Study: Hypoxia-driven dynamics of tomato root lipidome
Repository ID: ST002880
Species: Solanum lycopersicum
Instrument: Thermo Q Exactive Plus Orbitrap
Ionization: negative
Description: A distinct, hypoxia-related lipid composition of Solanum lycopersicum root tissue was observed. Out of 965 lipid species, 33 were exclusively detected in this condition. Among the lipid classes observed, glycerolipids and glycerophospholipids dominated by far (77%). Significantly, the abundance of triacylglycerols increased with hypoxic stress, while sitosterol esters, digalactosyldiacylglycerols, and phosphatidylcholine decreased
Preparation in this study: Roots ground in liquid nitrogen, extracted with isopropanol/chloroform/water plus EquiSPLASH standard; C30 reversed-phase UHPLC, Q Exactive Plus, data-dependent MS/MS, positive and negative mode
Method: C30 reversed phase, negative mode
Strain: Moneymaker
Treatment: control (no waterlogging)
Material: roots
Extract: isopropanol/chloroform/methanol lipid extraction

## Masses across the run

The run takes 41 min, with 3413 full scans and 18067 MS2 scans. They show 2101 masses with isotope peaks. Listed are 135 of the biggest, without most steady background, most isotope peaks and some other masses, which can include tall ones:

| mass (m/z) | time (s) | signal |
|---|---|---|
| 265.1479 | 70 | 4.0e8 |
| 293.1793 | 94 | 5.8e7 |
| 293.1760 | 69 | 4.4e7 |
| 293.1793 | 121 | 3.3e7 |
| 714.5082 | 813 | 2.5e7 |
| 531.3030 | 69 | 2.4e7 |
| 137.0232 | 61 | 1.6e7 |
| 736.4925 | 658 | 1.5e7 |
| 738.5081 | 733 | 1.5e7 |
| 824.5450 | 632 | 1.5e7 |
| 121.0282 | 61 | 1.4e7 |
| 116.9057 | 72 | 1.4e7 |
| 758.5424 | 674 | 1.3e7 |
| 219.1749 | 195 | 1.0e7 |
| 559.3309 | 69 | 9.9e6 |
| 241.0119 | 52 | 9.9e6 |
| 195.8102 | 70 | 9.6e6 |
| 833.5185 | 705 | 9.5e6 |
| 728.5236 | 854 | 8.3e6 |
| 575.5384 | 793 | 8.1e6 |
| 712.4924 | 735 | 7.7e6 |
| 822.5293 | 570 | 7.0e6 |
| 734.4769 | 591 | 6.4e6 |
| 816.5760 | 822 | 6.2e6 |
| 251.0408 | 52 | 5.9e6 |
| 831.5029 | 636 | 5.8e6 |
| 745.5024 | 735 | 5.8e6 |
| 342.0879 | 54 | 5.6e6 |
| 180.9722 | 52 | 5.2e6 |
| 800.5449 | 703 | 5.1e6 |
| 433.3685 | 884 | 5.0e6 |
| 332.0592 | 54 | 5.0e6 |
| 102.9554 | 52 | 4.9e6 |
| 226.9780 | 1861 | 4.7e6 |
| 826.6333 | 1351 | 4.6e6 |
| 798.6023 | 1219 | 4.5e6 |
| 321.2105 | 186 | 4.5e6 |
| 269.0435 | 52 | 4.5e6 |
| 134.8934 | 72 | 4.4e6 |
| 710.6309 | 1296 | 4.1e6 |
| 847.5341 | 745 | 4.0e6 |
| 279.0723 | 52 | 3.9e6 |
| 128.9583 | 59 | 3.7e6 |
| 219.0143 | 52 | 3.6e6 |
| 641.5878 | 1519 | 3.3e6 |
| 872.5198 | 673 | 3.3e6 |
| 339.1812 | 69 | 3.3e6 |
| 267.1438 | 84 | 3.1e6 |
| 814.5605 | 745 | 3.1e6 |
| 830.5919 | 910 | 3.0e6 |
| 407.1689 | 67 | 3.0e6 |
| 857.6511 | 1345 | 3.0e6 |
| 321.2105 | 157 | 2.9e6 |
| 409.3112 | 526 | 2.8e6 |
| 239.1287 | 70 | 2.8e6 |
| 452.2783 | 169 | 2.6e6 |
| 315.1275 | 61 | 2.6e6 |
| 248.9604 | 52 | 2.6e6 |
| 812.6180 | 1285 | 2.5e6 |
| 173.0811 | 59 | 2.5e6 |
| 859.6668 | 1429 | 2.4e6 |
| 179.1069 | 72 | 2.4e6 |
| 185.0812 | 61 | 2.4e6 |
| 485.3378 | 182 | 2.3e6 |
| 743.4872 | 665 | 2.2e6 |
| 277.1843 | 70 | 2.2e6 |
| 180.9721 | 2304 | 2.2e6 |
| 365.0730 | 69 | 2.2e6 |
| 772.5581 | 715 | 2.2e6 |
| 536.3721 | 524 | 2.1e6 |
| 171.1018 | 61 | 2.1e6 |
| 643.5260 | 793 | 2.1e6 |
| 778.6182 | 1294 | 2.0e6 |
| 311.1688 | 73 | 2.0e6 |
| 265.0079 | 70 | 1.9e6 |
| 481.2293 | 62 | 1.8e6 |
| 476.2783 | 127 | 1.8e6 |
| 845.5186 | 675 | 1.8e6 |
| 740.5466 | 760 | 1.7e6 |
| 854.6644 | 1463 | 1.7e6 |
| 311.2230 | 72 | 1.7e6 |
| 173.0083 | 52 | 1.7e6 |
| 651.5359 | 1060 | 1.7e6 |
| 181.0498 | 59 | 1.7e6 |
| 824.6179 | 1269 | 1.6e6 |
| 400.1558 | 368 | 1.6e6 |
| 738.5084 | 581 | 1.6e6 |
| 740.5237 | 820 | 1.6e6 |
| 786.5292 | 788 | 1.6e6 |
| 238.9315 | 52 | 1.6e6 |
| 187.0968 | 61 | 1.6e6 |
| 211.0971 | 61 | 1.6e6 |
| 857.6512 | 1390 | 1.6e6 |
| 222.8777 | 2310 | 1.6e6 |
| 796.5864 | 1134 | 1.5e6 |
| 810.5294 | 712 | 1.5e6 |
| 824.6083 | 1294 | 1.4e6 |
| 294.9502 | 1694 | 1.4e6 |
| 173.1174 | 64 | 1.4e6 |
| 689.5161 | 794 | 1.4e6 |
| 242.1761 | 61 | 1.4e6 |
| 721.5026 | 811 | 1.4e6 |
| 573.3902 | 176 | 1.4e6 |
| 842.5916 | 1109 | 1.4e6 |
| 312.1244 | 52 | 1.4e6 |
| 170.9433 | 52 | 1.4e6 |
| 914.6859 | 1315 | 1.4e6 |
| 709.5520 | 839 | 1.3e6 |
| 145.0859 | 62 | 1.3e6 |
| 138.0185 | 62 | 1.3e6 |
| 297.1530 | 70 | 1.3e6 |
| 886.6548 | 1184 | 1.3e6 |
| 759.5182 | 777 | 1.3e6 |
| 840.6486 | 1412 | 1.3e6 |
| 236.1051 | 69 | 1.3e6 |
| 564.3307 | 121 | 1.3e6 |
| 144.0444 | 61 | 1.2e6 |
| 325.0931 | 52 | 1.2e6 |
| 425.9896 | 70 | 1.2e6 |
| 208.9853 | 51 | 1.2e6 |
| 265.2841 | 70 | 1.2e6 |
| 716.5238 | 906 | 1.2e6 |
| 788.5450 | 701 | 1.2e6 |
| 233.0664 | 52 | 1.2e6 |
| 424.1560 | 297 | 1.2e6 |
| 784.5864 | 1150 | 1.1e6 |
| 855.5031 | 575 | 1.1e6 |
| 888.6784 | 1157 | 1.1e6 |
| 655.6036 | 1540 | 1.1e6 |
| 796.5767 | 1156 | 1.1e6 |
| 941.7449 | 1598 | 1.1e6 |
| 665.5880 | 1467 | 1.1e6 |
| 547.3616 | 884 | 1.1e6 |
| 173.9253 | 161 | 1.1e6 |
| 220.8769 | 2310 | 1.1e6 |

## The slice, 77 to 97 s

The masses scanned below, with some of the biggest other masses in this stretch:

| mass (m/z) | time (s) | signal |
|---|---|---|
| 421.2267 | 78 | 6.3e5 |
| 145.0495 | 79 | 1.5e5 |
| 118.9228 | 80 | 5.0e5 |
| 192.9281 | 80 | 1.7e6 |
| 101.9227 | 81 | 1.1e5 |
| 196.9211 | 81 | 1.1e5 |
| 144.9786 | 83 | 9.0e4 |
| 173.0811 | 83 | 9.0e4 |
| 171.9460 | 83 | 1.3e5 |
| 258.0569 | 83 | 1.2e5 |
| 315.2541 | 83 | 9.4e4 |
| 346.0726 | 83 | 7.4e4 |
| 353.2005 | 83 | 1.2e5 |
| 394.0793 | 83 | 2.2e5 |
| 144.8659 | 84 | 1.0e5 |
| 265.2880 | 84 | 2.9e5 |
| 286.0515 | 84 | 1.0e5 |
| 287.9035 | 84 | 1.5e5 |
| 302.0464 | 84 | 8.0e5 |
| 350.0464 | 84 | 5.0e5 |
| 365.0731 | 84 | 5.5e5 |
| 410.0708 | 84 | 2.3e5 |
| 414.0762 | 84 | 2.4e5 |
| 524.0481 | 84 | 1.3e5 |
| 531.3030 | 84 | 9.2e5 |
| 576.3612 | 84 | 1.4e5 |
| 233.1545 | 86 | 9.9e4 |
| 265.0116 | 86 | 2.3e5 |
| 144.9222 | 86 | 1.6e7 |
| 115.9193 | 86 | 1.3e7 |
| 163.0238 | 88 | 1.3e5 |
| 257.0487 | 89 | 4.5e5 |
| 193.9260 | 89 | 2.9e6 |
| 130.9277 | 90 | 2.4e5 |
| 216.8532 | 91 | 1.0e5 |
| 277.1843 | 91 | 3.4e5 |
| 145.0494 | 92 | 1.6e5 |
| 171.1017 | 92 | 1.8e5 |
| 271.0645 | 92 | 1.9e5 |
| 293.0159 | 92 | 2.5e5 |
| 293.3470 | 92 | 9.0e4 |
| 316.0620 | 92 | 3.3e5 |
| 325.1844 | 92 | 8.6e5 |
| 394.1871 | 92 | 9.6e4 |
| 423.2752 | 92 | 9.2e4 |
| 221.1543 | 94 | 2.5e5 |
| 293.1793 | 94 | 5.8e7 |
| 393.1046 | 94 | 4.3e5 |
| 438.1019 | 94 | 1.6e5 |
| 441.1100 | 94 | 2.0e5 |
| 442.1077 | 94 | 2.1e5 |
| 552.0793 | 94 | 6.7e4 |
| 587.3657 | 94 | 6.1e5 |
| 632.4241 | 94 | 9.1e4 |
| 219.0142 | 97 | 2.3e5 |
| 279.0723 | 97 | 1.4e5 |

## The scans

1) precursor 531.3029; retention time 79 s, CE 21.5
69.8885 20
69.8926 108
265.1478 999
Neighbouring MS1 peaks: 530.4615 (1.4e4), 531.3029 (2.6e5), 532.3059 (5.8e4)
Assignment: Best ion formula, uncertain: C24H51O8S2-. Another ion of the same compound would help confirm this.
Peak assignments: m/z 265.1478 C12H25O4S-

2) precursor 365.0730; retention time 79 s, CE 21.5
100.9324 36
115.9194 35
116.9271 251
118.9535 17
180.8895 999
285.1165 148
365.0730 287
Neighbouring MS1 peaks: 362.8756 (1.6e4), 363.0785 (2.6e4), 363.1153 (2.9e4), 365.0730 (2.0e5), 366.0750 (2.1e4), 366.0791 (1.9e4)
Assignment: Reads as inorganic or metal-containing ion.

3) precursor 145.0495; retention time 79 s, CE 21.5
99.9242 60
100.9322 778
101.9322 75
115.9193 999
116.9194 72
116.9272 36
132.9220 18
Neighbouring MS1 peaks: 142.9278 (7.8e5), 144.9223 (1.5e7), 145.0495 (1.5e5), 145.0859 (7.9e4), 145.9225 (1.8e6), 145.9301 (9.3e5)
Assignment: Reads as inorganic or metal-containing ion. The spectrum may be mixed.

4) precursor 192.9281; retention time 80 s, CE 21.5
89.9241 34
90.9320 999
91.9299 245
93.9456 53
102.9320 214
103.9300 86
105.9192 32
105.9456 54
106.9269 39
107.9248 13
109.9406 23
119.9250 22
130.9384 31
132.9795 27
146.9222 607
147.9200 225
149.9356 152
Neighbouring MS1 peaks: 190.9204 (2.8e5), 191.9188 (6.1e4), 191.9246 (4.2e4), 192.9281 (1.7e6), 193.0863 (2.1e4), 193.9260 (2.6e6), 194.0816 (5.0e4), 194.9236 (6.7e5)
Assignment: Reads as inorganic or metal-containing ion.

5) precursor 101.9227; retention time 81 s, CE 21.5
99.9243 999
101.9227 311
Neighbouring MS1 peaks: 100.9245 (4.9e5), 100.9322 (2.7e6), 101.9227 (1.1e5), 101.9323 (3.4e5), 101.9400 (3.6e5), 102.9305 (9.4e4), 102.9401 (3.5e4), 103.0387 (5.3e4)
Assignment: Reads as inorganic or metal-containing ion. This scan alone may not settle the call. The spectrum may be mixed.

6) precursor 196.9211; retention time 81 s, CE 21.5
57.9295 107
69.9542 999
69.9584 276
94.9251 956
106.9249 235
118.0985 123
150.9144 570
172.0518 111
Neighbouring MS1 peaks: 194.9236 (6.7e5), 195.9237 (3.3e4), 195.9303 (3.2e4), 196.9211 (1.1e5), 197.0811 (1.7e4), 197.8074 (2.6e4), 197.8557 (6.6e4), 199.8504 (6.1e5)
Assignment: Reads as inorganic or metal-containing ion.

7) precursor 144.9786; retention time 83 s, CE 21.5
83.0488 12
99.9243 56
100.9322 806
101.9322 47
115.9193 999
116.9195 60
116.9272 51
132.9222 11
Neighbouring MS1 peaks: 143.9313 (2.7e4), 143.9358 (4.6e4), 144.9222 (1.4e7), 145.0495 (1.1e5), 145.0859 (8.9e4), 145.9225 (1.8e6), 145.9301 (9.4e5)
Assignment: Reads as inorganic or metal-containing ion. The spectrum may be mixed.

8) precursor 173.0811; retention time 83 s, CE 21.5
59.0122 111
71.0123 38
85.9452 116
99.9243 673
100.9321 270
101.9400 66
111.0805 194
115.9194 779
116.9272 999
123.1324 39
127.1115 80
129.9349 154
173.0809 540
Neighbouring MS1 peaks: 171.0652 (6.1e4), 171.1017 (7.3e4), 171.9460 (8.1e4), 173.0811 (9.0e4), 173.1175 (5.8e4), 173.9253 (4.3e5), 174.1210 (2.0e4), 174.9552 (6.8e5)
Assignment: Reads as inorganic or metal-containing ion.

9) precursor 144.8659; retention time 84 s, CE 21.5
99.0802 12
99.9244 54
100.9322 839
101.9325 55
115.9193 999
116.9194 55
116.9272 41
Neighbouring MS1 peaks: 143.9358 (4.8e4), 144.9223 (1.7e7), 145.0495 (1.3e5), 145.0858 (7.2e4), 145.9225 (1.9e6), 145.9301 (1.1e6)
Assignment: Reads as inorganic or metal-containing ion. The spectrum may be mixed.

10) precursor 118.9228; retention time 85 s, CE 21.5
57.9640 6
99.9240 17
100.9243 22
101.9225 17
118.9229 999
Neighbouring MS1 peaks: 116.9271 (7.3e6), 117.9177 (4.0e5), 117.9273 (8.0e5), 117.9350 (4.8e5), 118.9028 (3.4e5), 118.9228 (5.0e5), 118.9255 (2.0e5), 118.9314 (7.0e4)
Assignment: Reads as inorganic or metal-containing ion. The spectrum may be mixed.

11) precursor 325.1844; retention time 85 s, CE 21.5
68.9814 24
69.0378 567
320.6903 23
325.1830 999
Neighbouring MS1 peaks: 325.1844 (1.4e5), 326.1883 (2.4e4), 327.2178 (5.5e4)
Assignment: Best ion formula, uncertain: C18H29O3S-.

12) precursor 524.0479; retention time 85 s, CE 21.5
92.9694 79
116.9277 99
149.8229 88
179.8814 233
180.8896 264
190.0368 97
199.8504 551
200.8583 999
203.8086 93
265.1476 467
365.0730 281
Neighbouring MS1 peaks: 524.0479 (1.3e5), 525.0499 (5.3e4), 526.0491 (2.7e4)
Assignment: Reads as inorganic or metal-containing ion.

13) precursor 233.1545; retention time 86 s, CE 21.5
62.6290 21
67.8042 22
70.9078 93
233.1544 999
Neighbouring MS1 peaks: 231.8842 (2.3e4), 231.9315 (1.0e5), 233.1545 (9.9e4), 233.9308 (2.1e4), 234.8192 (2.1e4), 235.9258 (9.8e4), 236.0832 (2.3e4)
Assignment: Best ion formula, uncertain: C15H21O2-. Another ion of the same compound would help confirm this.

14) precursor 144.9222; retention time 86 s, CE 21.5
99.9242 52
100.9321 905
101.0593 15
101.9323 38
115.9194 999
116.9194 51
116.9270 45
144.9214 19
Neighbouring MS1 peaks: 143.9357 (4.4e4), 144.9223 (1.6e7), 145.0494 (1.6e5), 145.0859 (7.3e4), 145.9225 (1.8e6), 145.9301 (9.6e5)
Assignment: Reads as inorganic or metal-containing ion.

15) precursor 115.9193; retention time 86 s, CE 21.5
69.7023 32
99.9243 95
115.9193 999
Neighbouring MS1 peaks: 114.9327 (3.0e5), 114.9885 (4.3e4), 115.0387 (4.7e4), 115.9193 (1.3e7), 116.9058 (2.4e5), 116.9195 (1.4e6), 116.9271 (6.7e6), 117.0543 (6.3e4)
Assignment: Reads as inorganic or metal-containing ion. This scan alone may not settle the call.

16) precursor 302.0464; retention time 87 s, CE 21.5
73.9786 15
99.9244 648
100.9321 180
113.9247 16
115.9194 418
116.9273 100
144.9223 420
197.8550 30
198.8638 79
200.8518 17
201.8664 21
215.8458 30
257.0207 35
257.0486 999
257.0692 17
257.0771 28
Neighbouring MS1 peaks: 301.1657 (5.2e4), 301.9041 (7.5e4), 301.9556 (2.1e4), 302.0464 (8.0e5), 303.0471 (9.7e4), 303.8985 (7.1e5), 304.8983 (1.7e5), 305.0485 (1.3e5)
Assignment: Reads as inorganic or metal-containing ion.

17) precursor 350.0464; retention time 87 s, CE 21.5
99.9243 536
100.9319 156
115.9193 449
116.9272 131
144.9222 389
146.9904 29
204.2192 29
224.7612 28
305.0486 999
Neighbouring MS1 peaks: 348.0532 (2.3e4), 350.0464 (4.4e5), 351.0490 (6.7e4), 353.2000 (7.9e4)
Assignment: Reads as inorganic or metal-containing ion.

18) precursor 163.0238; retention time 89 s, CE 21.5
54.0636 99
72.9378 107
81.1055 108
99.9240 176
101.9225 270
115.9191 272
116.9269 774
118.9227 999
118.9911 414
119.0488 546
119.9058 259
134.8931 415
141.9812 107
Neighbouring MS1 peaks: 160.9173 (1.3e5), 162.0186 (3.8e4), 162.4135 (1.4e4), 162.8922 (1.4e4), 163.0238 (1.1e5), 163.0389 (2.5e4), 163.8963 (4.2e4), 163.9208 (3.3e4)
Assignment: Reads as inorganic or metal-containing ion.

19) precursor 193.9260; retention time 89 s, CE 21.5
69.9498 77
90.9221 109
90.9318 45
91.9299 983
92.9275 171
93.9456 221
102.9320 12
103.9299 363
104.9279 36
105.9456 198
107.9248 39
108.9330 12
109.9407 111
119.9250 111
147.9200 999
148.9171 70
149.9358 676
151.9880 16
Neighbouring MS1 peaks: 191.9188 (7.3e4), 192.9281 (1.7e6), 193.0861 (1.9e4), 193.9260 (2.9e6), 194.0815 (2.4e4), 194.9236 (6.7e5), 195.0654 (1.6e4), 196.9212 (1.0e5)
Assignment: Reads as inorganic or metal-containing ion.

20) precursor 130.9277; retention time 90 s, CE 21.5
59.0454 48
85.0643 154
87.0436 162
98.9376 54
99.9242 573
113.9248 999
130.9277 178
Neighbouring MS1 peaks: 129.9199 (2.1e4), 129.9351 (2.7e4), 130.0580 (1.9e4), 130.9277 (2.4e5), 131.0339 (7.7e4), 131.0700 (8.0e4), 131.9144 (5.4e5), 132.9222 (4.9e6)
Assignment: Reads as inorganic or metal-containing ion.

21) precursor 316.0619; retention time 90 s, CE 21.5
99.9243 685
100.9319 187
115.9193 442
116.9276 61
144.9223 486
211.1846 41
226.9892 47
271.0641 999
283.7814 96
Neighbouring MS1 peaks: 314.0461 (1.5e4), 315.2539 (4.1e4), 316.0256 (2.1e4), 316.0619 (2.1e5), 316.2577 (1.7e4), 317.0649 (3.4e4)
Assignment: Reads as inorganic or metal-containing ion.

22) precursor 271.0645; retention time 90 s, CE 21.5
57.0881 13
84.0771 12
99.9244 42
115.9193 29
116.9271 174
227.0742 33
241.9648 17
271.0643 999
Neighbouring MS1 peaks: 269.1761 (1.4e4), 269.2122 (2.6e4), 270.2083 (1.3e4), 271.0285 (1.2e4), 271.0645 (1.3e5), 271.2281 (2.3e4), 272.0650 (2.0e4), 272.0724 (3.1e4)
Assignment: Reads as inorganic or metal-containing ion.

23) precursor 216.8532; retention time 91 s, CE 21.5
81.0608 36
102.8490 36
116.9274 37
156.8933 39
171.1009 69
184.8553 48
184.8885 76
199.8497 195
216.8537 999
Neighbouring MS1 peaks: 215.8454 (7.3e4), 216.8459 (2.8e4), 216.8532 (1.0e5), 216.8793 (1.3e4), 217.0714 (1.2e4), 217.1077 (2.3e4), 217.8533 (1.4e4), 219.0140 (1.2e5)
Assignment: Reads as inorganic or metal-containing ion.

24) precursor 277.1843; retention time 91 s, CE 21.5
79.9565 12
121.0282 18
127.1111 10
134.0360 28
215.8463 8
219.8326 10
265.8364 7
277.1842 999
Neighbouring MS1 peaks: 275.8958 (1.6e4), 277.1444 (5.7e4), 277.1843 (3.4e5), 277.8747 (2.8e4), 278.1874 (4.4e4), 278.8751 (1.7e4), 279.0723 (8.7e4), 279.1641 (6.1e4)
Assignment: Best ion formula, uncertain: C14H29O3S-.

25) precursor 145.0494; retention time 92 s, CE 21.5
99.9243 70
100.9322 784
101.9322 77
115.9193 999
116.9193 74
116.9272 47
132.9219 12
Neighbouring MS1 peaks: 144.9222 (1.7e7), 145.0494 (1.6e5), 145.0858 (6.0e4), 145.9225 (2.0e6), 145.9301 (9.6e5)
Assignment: Reads as inorganic or metal-containing ion. The spectrum may be mixed.

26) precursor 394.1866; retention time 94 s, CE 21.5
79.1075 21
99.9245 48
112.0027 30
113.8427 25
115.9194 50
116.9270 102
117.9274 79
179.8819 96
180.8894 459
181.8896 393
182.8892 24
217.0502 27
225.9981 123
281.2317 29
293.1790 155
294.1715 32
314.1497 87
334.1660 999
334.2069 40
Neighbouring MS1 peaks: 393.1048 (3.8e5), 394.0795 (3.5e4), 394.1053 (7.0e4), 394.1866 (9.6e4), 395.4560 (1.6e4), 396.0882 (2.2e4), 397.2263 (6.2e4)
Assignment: Best ion formula, uncertain: C20H28NO7-. Another ion of the same compound would help confirm this. The spectrum may be mixed.

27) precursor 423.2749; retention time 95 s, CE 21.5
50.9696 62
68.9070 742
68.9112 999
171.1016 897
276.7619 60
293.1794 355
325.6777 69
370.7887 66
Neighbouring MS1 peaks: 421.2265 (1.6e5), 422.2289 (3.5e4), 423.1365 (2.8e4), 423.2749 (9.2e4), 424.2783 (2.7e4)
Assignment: Best ion formula, uncertain: C24H39O6-. This scan alone may not settle the call. Some main peaks are unassigned, so the spectrum may be mixed.

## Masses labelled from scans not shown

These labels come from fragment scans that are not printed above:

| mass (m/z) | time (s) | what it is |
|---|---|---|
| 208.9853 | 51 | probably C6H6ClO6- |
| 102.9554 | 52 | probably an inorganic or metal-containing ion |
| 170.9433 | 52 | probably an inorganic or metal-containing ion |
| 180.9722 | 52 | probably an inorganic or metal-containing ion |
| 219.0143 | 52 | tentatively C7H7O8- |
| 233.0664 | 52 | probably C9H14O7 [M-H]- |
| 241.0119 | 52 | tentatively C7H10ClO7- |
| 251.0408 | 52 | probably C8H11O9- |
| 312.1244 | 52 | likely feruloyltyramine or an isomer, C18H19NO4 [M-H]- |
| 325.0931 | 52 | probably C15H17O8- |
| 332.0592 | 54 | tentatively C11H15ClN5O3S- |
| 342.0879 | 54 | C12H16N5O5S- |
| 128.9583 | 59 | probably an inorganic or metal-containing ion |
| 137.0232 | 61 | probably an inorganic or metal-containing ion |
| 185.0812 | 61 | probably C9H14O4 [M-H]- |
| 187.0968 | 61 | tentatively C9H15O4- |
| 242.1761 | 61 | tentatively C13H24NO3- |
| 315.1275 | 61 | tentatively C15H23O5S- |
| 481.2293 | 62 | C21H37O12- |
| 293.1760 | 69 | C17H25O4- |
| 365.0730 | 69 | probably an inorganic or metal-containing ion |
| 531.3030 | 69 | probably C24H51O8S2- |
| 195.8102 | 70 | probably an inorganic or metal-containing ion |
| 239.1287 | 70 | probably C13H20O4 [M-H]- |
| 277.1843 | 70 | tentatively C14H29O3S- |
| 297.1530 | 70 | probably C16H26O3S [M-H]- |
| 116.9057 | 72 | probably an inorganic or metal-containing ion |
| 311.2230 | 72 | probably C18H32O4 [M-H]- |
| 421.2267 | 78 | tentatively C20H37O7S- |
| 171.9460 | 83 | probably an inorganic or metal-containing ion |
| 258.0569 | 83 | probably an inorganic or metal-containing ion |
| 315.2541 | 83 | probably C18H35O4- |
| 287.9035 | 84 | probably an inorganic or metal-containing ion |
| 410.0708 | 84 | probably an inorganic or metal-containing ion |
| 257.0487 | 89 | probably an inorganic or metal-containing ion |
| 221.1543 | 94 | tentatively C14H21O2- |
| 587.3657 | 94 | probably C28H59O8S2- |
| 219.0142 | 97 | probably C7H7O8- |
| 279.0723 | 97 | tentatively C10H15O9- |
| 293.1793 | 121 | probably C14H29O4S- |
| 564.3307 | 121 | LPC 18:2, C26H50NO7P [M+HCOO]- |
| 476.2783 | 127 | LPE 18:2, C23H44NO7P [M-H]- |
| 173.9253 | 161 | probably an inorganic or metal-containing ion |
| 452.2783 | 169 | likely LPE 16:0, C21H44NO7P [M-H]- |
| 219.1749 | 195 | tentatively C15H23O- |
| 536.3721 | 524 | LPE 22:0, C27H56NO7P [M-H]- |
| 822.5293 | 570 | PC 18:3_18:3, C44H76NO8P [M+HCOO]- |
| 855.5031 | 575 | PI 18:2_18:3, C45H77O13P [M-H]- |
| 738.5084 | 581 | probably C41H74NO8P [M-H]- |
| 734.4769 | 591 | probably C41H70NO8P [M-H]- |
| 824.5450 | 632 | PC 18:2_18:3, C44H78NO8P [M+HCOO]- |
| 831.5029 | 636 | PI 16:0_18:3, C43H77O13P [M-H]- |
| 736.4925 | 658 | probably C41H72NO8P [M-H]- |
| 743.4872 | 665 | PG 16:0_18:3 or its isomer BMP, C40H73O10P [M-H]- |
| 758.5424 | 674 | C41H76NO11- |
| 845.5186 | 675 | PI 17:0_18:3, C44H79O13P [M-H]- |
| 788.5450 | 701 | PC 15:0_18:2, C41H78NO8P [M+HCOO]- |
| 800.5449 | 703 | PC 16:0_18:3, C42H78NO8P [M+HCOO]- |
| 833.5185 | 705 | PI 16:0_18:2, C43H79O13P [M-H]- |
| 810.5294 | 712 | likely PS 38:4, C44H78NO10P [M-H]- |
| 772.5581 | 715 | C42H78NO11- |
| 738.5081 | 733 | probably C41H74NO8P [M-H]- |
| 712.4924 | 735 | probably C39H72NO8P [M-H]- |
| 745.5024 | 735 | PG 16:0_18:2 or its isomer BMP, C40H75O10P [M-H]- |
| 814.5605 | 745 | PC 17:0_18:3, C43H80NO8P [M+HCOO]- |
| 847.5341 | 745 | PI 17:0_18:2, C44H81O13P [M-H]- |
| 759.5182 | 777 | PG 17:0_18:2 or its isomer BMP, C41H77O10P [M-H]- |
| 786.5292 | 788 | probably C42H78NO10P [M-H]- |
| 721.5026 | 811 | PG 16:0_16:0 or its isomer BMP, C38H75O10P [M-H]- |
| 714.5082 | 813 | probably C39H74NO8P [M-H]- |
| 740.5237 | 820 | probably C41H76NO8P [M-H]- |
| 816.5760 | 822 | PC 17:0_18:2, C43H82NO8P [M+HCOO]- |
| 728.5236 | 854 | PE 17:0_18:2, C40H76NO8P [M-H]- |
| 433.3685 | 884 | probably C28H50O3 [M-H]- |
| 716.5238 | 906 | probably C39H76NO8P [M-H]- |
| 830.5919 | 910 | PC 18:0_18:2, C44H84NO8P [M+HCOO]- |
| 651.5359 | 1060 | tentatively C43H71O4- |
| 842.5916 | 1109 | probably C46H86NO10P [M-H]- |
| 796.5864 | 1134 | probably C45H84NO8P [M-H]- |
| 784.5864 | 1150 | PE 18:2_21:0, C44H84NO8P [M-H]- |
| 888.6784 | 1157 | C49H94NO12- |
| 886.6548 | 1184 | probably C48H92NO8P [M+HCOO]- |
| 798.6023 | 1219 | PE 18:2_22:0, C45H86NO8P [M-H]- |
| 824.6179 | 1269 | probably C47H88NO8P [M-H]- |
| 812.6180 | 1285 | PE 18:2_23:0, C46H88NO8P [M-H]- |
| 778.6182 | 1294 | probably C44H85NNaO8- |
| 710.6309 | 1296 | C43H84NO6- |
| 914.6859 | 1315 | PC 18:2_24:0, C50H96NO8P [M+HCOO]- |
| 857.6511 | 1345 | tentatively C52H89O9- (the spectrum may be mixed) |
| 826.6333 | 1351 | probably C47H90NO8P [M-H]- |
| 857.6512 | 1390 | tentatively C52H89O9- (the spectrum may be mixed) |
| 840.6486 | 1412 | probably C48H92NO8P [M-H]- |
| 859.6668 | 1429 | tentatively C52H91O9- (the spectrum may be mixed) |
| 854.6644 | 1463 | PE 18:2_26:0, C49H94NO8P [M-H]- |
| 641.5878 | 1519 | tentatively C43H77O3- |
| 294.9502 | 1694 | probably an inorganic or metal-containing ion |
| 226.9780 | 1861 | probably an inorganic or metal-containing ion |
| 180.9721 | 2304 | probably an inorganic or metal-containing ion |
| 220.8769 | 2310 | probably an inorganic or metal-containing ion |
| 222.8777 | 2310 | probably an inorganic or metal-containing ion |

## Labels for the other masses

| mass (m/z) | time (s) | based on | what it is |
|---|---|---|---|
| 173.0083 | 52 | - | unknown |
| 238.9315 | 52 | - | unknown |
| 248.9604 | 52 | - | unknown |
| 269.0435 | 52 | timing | probably [M+Cl]- of the molecule that gives 233.0664 (C9H14O7) |
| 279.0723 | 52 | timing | probably [M+HCOO]- of the molecule that gives 233.0664 (C9H14O7) |
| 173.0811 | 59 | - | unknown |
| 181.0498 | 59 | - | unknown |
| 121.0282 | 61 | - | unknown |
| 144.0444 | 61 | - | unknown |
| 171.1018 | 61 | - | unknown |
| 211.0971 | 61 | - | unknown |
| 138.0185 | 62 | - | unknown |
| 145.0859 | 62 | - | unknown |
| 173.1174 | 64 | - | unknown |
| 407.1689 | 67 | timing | probably [M+CF3COO]- of the molecule that gives 293.1760 (C17H26O4) |
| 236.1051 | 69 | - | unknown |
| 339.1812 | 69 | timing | probably [M+HCOO]- of the molecule that gives 293.1760 (C17H26O4) |
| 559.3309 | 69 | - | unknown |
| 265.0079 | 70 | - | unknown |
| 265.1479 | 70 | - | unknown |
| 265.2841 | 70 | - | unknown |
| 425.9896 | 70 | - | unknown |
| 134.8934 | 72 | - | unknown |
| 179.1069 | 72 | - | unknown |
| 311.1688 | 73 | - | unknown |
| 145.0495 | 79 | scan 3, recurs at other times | probably an inorganic or metal-containing ion (perhaps background, or a peak's tail) |
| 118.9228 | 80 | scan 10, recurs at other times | probably an inorganic or metal-containing ion (perhaps background, or a peak's tail) |
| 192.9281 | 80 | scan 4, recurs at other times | probably an inorganic or metal-containing ion (perhaps background, or a peak's tail) |
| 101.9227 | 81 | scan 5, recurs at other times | probably an inorganic or metal-containing ion (perhaps background, or a peak's tail) |
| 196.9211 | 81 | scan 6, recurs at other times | probably an inorganic or metal-containing ion (perhaps background, or a peak's tail) |
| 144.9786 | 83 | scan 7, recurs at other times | probably an inorganic or metal-containing ion (perhaps background, or a peak's tail) |
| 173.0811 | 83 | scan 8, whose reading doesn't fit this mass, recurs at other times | unknown (perhaps background, or a peak's tail) |
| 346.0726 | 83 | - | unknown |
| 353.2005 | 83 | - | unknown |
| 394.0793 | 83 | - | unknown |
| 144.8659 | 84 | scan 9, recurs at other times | probably an inorganic or metal-containing ion (perhaps background, or a peak's tail) |
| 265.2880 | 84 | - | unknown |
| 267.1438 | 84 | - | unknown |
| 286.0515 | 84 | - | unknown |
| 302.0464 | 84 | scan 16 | probably an inorganic or metal-containing ion |
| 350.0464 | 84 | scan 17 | probably an inorganic or metal-containing ion |
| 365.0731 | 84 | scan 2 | probably an inorganic or metal-containing ion |
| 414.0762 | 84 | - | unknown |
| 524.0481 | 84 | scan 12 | probably an inorganic or metal-containing ion |
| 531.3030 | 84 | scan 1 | tentatively C24H51O8S2- |
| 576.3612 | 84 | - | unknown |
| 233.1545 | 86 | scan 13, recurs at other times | tentatively C15H21O2- (perhaps background, or a peak's tail) |
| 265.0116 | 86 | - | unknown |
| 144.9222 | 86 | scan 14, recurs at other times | probably an inorganic or metal-containing ion (perhaps background, or a peak's tail) |
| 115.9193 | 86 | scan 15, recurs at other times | probably an inorganic or metal-containing ion (perhaps background, or a peak's tail) |
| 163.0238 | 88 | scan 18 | probably an inorganic or metal-containing ion |
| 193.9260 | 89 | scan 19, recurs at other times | probably an inorganic or metal-containing ion (perhaps background, or a peak's tail) |
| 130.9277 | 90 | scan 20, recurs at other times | probably an inorganic or metal-containing ion (perhaps background, or a peak's tail) |
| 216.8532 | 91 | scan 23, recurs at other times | probably an inorganic or metal-containing ion (perhaps background, or a peak's tail) |
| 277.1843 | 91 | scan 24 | tentatively C14H29O3S- |
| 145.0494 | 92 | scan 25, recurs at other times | probably an inorganic or metal-containing ion (perhaps background, or a peak's tail) |
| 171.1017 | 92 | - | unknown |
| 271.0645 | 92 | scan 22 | probably an inorganic or metal-containing ion |
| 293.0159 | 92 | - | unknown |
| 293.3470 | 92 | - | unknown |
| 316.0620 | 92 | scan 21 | probably an inorganic or metal-containing ion |
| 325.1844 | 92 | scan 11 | tentatively C18H29O3S- |
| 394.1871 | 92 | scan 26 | tentatively C20H28NO7- (the spectrum may be mixed) |
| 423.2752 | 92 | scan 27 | tentatively C24H39O6- (the spectrum may be mixed) |
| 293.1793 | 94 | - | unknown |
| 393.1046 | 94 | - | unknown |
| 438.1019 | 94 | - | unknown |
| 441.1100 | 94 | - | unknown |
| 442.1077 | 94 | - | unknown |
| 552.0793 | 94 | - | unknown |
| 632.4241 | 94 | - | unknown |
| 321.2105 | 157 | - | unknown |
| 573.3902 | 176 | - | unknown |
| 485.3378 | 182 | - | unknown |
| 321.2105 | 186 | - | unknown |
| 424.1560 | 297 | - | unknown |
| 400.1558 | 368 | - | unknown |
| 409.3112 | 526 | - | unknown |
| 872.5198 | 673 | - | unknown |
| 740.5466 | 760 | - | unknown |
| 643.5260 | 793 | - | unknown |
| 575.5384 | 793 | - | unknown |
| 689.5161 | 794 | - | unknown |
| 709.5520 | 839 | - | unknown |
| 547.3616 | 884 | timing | probably [M+CF3COO]- of the molecule that gives 433.3685 (C28H50O3) |
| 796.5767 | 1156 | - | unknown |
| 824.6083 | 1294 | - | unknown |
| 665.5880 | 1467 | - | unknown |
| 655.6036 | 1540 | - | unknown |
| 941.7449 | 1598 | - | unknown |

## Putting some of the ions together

- At 52 s, 3 masses probably come from one molecule, C9H14O7: 233.0664 [M-H]-, 279.0723 [M+HCOO]- and 269.0435 [M+Cl]-.
- At 69 s, 3 masses probably come from one molecule, C17H26O4: 293.1760 [M-H]-, 339.1812 [M+HCOO]- and 407.1689 [M+CF3COO]-.
- At 884 s, 2 masses probably come from one molecule, C28H50O3: 433.3685 [M-H]- and 547.3616 [M+CF3COO]-.